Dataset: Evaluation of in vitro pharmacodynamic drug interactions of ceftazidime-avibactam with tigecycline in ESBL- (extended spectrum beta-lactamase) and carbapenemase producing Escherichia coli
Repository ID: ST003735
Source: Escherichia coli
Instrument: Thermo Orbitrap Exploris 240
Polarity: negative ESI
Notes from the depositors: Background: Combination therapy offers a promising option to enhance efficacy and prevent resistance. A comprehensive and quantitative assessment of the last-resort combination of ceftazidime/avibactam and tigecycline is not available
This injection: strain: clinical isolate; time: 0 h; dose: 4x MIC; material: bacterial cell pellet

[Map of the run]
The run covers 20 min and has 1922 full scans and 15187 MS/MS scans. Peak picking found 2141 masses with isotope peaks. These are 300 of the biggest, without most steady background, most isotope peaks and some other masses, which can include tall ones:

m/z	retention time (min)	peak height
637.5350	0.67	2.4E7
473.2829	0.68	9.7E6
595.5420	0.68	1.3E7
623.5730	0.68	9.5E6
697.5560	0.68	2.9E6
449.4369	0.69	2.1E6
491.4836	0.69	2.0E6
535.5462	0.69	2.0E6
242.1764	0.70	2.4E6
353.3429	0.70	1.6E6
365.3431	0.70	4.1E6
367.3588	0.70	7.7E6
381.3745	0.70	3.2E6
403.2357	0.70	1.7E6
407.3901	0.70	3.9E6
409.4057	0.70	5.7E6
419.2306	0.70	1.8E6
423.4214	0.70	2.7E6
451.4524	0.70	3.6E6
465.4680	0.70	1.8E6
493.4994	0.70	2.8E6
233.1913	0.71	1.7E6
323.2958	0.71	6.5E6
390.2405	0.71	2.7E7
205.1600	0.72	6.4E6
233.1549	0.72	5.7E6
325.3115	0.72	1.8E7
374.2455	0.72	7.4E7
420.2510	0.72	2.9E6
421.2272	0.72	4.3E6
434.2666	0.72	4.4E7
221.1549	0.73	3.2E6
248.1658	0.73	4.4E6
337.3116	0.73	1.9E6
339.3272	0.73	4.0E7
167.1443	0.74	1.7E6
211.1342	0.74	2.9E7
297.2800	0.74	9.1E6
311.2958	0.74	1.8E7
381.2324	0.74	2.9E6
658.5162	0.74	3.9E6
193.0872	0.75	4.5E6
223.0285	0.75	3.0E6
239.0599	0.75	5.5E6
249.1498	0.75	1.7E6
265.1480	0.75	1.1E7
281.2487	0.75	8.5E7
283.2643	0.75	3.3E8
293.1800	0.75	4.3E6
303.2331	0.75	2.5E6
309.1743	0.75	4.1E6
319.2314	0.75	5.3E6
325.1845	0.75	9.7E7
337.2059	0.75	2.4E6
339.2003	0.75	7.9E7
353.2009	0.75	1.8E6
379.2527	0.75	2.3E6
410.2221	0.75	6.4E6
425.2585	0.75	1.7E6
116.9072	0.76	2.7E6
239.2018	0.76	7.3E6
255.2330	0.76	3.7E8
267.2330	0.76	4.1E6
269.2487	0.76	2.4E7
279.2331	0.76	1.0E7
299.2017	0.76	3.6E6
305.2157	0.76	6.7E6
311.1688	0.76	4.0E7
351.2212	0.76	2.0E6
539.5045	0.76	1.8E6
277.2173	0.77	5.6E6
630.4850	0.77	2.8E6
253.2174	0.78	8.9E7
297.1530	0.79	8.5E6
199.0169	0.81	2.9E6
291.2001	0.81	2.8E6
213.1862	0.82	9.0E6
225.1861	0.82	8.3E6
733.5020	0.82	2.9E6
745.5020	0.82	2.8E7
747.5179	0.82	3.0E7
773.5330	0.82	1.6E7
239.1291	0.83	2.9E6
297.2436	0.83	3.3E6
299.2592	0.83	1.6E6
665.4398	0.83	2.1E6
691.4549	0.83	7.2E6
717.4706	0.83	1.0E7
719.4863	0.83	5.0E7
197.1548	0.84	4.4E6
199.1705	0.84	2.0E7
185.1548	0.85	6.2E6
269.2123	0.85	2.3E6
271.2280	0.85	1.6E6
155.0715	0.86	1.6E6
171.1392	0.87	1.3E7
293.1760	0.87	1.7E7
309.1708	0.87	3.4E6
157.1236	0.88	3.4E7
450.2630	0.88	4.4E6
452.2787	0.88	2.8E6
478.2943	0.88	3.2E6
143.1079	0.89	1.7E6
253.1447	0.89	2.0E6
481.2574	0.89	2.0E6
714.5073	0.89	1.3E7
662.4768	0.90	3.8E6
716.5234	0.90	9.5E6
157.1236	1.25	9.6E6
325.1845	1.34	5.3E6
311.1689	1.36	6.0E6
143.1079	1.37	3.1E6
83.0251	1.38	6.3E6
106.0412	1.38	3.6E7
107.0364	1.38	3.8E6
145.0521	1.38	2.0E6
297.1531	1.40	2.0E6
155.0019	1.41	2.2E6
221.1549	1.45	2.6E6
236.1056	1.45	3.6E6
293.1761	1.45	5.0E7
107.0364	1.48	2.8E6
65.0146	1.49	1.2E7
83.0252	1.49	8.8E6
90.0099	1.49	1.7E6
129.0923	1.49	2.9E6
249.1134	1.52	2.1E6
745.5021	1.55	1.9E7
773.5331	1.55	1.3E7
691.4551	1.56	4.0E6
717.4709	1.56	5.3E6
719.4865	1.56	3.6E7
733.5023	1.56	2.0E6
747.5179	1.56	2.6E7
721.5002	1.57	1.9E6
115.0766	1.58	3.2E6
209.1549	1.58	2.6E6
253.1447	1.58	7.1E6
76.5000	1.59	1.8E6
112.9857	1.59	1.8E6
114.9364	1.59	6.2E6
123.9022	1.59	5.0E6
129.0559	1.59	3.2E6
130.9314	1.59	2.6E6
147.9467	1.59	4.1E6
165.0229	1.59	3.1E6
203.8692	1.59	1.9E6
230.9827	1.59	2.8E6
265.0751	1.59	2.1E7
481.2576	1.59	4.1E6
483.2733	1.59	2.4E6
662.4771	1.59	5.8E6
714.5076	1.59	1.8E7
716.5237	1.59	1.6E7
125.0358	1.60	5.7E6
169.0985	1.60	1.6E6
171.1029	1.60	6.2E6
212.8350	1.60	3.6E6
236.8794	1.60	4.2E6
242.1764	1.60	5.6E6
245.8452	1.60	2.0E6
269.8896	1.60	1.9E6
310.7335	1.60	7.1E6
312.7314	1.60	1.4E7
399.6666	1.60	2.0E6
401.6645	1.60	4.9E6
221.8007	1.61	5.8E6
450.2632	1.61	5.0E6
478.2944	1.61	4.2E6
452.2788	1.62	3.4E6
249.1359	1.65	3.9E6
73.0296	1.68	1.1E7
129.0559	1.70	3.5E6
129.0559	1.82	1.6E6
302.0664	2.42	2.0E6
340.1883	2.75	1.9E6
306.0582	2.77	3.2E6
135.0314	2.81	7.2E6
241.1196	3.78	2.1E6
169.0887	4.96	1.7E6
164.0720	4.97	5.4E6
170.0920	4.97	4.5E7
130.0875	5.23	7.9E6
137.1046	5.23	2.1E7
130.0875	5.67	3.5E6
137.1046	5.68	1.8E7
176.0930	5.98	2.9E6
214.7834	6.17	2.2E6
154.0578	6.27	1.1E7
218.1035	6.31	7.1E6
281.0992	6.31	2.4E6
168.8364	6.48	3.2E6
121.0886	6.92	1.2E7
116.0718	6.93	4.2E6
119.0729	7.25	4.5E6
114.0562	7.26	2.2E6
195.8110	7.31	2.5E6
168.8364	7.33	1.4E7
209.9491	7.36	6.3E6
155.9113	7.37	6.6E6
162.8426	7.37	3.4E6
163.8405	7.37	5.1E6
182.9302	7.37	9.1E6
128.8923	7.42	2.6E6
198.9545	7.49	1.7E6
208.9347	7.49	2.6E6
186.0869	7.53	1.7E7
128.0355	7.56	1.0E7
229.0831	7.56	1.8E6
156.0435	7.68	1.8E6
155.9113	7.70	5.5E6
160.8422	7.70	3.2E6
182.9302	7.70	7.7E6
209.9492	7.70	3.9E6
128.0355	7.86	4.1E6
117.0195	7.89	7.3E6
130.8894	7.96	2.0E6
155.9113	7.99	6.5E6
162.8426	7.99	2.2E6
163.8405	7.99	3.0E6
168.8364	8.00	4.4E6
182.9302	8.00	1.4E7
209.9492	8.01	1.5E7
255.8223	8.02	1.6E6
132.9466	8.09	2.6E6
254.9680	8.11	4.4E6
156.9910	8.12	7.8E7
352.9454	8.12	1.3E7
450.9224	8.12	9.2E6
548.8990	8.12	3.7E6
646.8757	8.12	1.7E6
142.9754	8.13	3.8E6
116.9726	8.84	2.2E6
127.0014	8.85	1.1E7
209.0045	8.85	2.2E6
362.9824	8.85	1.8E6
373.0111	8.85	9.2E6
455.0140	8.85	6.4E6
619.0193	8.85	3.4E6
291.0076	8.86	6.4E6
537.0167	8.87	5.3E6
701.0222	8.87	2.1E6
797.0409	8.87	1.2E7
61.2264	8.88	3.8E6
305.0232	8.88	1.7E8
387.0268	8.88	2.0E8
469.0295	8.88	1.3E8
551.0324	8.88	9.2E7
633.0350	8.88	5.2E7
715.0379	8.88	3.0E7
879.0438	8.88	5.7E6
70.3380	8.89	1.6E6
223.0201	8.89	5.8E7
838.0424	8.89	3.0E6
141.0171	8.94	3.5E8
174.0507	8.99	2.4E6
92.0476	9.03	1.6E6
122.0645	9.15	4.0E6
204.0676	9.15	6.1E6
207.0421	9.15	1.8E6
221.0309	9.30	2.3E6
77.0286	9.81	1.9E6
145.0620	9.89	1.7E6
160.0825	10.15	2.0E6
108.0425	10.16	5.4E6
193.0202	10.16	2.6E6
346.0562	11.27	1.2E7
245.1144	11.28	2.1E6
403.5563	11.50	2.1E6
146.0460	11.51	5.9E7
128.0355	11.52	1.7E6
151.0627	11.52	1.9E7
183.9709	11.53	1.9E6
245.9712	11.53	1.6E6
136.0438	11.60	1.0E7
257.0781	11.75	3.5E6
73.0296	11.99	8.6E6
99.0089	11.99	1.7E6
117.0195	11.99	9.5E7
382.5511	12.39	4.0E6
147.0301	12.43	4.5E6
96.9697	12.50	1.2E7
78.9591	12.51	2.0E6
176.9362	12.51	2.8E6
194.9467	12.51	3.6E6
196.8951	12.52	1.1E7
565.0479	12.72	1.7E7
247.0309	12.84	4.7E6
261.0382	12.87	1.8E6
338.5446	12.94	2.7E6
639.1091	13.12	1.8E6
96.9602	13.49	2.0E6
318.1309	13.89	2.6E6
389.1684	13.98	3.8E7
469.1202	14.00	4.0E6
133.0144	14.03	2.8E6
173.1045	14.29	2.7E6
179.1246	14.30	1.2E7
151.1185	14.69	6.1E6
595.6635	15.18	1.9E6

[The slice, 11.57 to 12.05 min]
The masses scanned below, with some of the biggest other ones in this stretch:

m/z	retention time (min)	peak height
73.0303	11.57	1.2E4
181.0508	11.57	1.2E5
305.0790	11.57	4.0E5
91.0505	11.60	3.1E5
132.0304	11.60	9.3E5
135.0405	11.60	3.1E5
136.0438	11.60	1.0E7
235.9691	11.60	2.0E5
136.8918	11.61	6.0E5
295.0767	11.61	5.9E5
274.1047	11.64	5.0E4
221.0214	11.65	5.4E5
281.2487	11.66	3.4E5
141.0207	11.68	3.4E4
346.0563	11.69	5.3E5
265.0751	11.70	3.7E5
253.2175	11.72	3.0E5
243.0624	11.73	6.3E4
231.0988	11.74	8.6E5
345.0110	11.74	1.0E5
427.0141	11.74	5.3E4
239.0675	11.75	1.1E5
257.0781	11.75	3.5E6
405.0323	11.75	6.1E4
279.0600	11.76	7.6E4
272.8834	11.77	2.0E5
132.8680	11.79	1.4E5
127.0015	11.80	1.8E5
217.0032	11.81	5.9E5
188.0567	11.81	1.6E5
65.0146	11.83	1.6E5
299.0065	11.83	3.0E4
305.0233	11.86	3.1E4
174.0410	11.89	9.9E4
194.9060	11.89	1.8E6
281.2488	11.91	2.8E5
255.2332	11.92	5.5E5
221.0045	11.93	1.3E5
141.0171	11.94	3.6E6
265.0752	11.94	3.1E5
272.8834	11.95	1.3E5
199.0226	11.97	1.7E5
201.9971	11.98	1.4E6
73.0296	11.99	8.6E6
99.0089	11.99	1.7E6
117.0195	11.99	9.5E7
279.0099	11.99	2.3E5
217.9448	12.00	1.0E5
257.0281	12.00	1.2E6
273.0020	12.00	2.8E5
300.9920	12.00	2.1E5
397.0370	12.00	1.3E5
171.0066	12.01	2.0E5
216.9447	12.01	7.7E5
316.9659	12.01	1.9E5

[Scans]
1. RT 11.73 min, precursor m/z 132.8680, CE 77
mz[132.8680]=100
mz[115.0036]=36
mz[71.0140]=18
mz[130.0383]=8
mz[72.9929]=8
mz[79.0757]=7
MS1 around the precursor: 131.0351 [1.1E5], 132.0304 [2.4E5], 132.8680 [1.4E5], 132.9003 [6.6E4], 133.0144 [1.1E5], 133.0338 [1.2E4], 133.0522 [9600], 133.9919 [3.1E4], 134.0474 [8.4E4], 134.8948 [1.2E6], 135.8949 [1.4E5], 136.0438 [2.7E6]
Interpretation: No confident formula. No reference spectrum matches. The spectrum may be mixed.

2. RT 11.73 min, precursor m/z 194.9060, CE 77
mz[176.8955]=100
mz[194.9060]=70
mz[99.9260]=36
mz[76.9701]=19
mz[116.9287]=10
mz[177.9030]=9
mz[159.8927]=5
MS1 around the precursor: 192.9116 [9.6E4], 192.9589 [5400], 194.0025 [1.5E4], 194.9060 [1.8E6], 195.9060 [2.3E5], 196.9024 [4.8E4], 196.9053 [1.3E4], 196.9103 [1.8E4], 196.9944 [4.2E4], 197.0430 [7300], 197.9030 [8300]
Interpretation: Likely inorganic or metal-containing ion.

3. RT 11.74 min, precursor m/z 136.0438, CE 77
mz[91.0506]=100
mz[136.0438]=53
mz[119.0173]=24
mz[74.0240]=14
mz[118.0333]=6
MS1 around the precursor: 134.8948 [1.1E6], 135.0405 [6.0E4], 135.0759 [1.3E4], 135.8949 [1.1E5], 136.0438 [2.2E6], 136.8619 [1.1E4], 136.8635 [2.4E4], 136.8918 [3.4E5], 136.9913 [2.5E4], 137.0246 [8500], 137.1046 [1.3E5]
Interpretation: Tentative composition C4H10NO2S-.

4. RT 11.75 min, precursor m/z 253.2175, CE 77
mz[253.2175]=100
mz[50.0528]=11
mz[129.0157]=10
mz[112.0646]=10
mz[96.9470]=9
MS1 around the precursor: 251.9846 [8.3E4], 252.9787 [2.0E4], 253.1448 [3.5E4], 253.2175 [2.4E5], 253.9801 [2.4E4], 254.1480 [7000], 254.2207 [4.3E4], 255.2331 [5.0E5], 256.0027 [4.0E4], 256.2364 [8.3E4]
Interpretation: Tentative composition C16H29O2-.

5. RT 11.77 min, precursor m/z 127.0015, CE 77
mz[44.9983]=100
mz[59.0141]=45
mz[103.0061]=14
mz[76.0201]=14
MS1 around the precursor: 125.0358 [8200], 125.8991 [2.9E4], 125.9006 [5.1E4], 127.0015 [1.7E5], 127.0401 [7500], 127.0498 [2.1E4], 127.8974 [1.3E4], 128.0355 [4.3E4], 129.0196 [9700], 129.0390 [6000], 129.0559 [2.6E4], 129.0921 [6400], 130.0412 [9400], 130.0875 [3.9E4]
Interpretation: Reads as salt cluster ion (C3H4O4Na-). A better scan would help confirm this.

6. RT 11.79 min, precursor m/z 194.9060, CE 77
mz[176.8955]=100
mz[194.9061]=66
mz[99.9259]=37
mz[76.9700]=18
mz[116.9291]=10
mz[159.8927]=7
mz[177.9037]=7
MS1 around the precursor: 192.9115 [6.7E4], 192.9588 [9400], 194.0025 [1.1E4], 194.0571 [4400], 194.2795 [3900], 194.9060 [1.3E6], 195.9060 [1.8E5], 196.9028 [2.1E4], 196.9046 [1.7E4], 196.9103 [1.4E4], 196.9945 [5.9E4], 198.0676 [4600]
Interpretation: Likely inorganic or metal-containing ion.

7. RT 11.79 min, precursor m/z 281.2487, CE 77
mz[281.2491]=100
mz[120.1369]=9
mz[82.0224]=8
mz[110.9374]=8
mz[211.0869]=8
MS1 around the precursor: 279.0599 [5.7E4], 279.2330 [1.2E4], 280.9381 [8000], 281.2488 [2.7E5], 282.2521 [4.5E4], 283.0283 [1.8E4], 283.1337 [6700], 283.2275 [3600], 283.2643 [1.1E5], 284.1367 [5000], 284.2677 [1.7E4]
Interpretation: Tentative composition C18H33O2-.

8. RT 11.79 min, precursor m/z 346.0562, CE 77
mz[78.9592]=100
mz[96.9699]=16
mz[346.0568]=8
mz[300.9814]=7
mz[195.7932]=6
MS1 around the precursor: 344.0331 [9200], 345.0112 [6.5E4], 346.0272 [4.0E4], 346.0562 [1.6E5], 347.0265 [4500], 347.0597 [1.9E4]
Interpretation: [M-H]- of C10H14N5O7P; a weak lead is adenosine 5'-monophosphate, Nc1ncnc2c1ncn2C1OC(COP(=O)(O)O)C(O)C1O or something close to it.
Assigned peaks: m/z 78.9592 O3P-; m/z 96.9699 H2O4P-; m/z 346.0568 precursor
Structure candidates for C10H14N5O7P [M-H]-, most likely first: adenosine 5'-monophosphate, Nc1ncnc2c1ncn2C1OC(COP(=O)(O)O)C(O)C1O: 0.39; 2'-Deoxyguanosine 5'-monophosphate, Nc1nc(O)c2ncn(C3CC(O)C(COP(=O)(O)O)O3)c2n1: 0.13; Zidovudine monophosphate, Cc1cn(C2CC(N=[N+]=[N-])C(COP(=O)(O)O)O2)c(=O)nc1O: 0.08; none of these: 0.40

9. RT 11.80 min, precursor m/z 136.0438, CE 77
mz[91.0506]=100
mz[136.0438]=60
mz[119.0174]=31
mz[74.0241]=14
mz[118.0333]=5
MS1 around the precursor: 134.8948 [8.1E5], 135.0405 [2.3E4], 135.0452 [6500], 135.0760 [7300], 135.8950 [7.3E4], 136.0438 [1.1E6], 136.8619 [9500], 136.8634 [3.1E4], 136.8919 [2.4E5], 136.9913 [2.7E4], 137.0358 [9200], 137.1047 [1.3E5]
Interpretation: Tentative composition C4H10NO2S-.

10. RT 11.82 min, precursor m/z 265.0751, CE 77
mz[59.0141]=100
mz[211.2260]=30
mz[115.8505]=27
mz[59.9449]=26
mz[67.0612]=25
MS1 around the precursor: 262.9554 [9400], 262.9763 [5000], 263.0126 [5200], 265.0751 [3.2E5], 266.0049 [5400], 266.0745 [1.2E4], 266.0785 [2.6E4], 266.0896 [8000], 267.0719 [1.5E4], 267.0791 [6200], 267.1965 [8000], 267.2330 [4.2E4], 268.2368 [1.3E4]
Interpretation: Tentative composition C10H17O6S-. A better scan would help confirm this. Much of the strong signal is not assigned to this ion.

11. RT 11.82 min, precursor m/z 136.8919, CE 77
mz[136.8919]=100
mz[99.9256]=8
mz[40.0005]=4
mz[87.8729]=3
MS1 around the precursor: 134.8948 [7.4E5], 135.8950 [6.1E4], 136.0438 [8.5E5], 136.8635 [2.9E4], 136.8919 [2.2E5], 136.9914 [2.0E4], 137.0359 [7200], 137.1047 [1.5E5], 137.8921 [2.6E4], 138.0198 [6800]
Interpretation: Likely inorganic or metal-containing ion. A better scan would help confirm this. The spectrum may be mixed.

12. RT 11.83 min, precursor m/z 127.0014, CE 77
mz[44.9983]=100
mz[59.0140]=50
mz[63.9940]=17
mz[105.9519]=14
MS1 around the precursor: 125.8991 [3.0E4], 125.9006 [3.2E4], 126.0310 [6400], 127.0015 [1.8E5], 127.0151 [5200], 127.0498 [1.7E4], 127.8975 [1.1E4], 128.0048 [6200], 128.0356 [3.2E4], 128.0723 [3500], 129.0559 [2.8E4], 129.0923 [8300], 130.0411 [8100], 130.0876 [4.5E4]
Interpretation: Reads as salt cluster ion (C3H4O4Na-). A better scan would help confirm this.

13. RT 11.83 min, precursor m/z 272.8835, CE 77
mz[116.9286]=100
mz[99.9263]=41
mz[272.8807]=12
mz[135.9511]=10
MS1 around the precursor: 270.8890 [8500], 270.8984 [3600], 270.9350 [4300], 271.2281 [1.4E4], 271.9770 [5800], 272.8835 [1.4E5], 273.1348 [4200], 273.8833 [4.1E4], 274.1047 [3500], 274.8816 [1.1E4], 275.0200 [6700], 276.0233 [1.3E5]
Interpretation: Likely inorganic or metal-containing ion. A better scan would help confirm this.

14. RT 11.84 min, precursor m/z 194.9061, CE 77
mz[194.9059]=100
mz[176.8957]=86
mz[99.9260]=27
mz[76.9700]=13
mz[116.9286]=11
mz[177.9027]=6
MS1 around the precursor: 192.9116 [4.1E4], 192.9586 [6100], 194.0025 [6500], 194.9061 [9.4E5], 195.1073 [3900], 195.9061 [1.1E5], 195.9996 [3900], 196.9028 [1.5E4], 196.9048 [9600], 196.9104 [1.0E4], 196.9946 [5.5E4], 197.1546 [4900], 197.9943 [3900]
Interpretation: Likely inorganic or metal-containing ion.

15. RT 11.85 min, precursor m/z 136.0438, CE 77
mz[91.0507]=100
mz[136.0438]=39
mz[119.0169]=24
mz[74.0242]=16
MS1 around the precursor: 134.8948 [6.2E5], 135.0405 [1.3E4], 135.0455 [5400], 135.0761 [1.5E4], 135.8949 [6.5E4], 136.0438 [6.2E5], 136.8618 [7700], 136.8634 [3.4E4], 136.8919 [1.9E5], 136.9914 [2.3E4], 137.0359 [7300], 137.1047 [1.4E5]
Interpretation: Tentative composition C4H10NO2S-.

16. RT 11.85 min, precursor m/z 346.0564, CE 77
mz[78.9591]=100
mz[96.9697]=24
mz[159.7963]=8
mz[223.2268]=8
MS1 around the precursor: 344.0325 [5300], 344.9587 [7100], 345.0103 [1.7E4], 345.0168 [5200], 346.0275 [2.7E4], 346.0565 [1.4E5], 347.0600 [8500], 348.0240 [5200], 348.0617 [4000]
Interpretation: [M-H]- of C10H14N5O7P; a weak lead is adenosine 5'-monophosphate, Nc1ncnc2c1ncn2C1OC(COP(=O)(O)O)C(O)C1O or something close to it.
Assigned peaks: m/z 78.9591 O3P-; m/z 96.9697 H2O4P-
Structure candidates for C10H14N5O7P [M-H]-, most likely first: adenosine 5'-monophosphate, Nc1ncnc2c1ncn2C1OC(COP(=O)(O)O)C(O)C1O: 0.37; 2'-Deoxyguanosine 5'-monophosphate, Nc1nc(O)c2ncn(C3CC(O)C(COP(=O)(O)O)O3)c2n1: 0.12; Zidovudine monophosphate, Cc1cn(C2CC(N=[N+]=[N-])C(COP(=O)(O)O)O2)c(=O)nc1O: 0.06; Alpha-adenosine monophosphate, Nc1ncnc2ncn(C3OC(COP(=O)(O)O)C(O)C3O)c12: 0.03; none of these: 0.42

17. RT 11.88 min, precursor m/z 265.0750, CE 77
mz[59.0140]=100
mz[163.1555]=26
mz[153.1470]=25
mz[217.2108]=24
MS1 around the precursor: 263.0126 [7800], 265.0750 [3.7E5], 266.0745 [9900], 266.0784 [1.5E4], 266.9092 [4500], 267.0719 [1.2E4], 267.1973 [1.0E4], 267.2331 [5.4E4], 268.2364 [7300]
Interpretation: Ion formula C10H17O6S-; adduct and structure open. A better scan would help confirm this.
Assigned peaks: m/z 59.0140 C2H3O2-

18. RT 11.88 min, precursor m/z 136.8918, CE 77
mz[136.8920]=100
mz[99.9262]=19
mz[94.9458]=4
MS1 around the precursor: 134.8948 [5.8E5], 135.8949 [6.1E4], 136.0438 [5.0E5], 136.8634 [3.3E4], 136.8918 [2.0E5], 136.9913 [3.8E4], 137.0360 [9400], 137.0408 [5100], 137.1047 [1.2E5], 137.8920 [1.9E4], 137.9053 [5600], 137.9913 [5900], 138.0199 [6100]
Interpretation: Likely inorganic or metal-containing ion. A better scan would help confirm this. The spectrum may be mixed.

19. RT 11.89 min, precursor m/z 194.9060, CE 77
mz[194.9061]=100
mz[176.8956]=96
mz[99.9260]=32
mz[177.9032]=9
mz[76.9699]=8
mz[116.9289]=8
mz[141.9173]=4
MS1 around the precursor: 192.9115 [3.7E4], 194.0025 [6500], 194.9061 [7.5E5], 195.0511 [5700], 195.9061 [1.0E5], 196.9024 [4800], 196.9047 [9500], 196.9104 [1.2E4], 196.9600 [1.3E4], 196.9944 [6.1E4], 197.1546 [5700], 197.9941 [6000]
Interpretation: Likely inorganic or metal-containing ion.

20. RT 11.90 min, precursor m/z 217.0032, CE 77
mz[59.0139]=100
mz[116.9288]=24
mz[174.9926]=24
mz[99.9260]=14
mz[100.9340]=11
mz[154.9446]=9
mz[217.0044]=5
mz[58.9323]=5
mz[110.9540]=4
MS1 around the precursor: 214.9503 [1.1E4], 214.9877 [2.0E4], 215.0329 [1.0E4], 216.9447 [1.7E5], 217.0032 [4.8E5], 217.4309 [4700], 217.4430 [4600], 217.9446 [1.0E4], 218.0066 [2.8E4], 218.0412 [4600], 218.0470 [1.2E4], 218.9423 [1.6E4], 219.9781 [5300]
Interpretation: Mass differences fit C2H2O to 174.9926. Ranked ion formulas (unconfirmed): C4H11O6P2- 0.08. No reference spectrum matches.

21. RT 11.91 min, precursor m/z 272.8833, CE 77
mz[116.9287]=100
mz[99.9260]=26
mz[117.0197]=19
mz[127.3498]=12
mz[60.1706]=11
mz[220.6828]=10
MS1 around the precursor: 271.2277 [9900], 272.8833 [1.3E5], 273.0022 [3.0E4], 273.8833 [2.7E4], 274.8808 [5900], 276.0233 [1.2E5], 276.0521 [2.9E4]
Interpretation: Likely inorganic or metal-containing ion.

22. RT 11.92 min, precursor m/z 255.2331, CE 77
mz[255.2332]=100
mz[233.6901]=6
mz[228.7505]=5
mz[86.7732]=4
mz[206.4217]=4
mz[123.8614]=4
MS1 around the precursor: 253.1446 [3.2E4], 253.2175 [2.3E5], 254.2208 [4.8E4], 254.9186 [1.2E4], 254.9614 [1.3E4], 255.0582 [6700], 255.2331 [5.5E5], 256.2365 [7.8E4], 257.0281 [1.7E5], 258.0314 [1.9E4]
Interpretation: Tentative composition C16H31O2-. A better scan would help confirm this.

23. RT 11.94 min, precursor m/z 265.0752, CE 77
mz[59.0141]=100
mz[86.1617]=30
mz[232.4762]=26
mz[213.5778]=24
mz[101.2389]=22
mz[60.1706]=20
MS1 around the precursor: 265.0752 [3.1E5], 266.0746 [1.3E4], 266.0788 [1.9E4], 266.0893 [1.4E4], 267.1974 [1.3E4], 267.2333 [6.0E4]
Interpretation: Ion formula C10H17O6S-; adduct and structure open. A better scan would help confirm this. Much of the strong signal is not assigned to this ion.

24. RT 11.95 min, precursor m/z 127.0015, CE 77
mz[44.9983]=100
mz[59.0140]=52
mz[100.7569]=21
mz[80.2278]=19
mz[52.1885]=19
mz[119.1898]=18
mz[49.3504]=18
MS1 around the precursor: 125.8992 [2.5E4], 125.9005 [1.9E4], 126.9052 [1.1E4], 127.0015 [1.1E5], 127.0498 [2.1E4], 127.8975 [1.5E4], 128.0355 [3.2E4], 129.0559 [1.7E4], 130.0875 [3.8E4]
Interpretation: Reads as salt cluster ion (C3H4O4Na-).

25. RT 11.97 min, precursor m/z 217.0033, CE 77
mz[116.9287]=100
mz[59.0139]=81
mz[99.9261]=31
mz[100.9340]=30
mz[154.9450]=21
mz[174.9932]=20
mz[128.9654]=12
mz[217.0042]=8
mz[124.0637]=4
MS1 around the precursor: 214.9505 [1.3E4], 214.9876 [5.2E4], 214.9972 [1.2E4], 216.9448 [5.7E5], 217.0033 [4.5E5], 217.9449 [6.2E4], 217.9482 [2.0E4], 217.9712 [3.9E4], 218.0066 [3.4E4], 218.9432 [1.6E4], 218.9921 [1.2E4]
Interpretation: No confident formula. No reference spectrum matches. The spectrum may be mixed.

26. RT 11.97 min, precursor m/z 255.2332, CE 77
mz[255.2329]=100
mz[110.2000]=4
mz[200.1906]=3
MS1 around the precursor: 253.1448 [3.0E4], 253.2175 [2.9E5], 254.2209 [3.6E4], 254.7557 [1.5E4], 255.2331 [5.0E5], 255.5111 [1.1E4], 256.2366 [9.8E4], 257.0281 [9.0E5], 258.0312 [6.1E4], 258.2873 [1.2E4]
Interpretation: Tentative composition C16H31O2-. A better scan would help confirm this.

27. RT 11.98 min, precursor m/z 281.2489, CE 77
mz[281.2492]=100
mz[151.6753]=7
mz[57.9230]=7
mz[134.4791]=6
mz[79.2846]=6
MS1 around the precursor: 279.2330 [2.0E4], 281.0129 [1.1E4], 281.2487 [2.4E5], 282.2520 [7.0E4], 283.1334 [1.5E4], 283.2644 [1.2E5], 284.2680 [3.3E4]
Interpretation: Ion formula C18H33O2-; adduct and structure open. A better scan would help confirm this.

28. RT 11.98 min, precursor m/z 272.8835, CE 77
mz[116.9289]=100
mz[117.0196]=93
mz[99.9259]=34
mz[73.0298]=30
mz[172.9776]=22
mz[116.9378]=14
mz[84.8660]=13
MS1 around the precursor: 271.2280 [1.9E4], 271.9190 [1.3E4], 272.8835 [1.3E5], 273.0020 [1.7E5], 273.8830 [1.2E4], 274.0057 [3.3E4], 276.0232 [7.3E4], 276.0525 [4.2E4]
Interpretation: Likely inorganic or metal-containing ion. The spectrum may be mixed.

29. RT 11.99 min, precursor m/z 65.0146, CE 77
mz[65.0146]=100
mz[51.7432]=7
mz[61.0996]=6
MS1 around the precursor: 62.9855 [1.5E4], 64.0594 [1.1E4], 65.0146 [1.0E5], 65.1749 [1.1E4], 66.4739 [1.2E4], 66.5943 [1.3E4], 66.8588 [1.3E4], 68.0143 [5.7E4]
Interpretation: Ion formula C3HN2-; adduct and structure open. A better scan would help confirm this.

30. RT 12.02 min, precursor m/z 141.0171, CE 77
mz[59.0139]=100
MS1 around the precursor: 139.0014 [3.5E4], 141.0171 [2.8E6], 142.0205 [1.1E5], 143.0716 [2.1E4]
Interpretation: Ion formula C4H6NaO4-; adduct and structure open. This ion alone may not settle the call.
Assigned peaks: m/z 59.0139 C2H3O2- loss of C2H3NaO2

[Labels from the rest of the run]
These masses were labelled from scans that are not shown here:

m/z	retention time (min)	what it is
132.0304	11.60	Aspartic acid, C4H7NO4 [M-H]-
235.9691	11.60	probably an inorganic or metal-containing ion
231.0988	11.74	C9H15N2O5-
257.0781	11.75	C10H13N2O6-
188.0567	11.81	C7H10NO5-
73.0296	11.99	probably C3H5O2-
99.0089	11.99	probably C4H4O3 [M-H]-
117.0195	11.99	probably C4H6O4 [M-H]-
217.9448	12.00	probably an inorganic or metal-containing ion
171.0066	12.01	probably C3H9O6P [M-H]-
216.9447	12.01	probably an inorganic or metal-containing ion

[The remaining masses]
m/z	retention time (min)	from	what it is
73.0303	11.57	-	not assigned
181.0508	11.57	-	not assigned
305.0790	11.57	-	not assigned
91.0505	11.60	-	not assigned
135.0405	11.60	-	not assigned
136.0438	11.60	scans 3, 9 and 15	tentatively C4H10NO2S-
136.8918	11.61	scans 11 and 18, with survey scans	probably an isotope peak of 134.8948
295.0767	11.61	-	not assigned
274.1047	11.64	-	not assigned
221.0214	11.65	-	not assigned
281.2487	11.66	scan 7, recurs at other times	tentatively C18H33O2- (perhaps background, or a peak's tail)
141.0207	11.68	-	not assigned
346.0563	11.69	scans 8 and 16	tentatively adenosine 5'-monophosphate or an isomer, C10H14N5O7P [M-H]-
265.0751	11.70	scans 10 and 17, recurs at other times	tentatively C10H17O6S- (the spectrum may be mixed) (perhaps background, or a peak's tail)
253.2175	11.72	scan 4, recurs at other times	tentatively C16H29O2- (perhaps background, or a peak's tail)
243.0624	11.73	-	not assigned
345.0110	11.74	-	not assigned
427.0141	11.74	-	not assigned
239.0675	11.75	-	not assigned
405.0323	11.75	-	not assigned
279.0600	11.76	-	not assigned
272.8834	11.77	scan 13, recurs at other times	probably an inorganic or metal-containing ion (perhaps background, or a peak's tail)
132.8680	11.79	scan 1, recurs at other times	not assigned (perhaps background, or a peak's tail)
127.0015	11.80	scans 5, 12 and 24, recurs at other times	probably a salt cluster ion (perhaps background, or a peak's tail)
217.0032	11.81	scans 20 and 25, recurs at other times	not assigned (perhaps background, or a peak's tail)
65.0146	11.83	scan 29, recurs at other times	probably C3HN2- (perhaps background, or a peak's tail)
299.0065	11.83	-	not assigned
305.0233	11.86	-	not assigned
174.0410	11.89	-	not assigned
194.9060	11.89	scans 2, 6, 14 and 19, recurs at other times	probably an inorganic or metal-containing ion (perhaps background, or a peak's tail)
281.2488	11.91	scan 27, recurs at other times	probably C18H33O2- (perhaps background, or a peak's tail)
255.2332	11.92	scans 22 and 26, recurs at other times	tentatively C16H31O2- (perhaps background, or a peak's tail)
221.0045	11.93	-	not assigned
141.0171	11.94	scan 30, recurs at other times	probably C4H6NaO4- (perhaps background, or a peak's tail)
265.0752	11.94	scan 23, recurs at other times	probably C10H17O6S- (the spectrum may be mixed) (perhaps background, or a peak's tail)
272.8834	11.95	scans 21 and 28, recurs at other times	probably an inorganic or metal-containing ion (perhaps background, or a peak's tail)
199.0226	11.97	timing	probably [M-H+CH3COONa]- of the molecule that gives 117.0195 (C4H6O4)
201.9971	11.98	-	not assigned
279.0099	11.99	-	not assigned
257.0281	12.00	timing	probably [2M+Na-2H]- of the molecule that gives 117.0195 (C4H6O4)
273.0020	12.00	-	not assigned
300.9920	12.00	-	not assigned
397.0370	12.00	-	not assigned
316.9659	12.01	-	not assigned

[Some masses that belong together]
- At 11.99 min, 3 masses probably come from one molecule, C4H6O4: 117.0195 [M-H]-, 199.0226 [M-H+CH3COONa]- and 257.0281 [2M+Na-2H]-.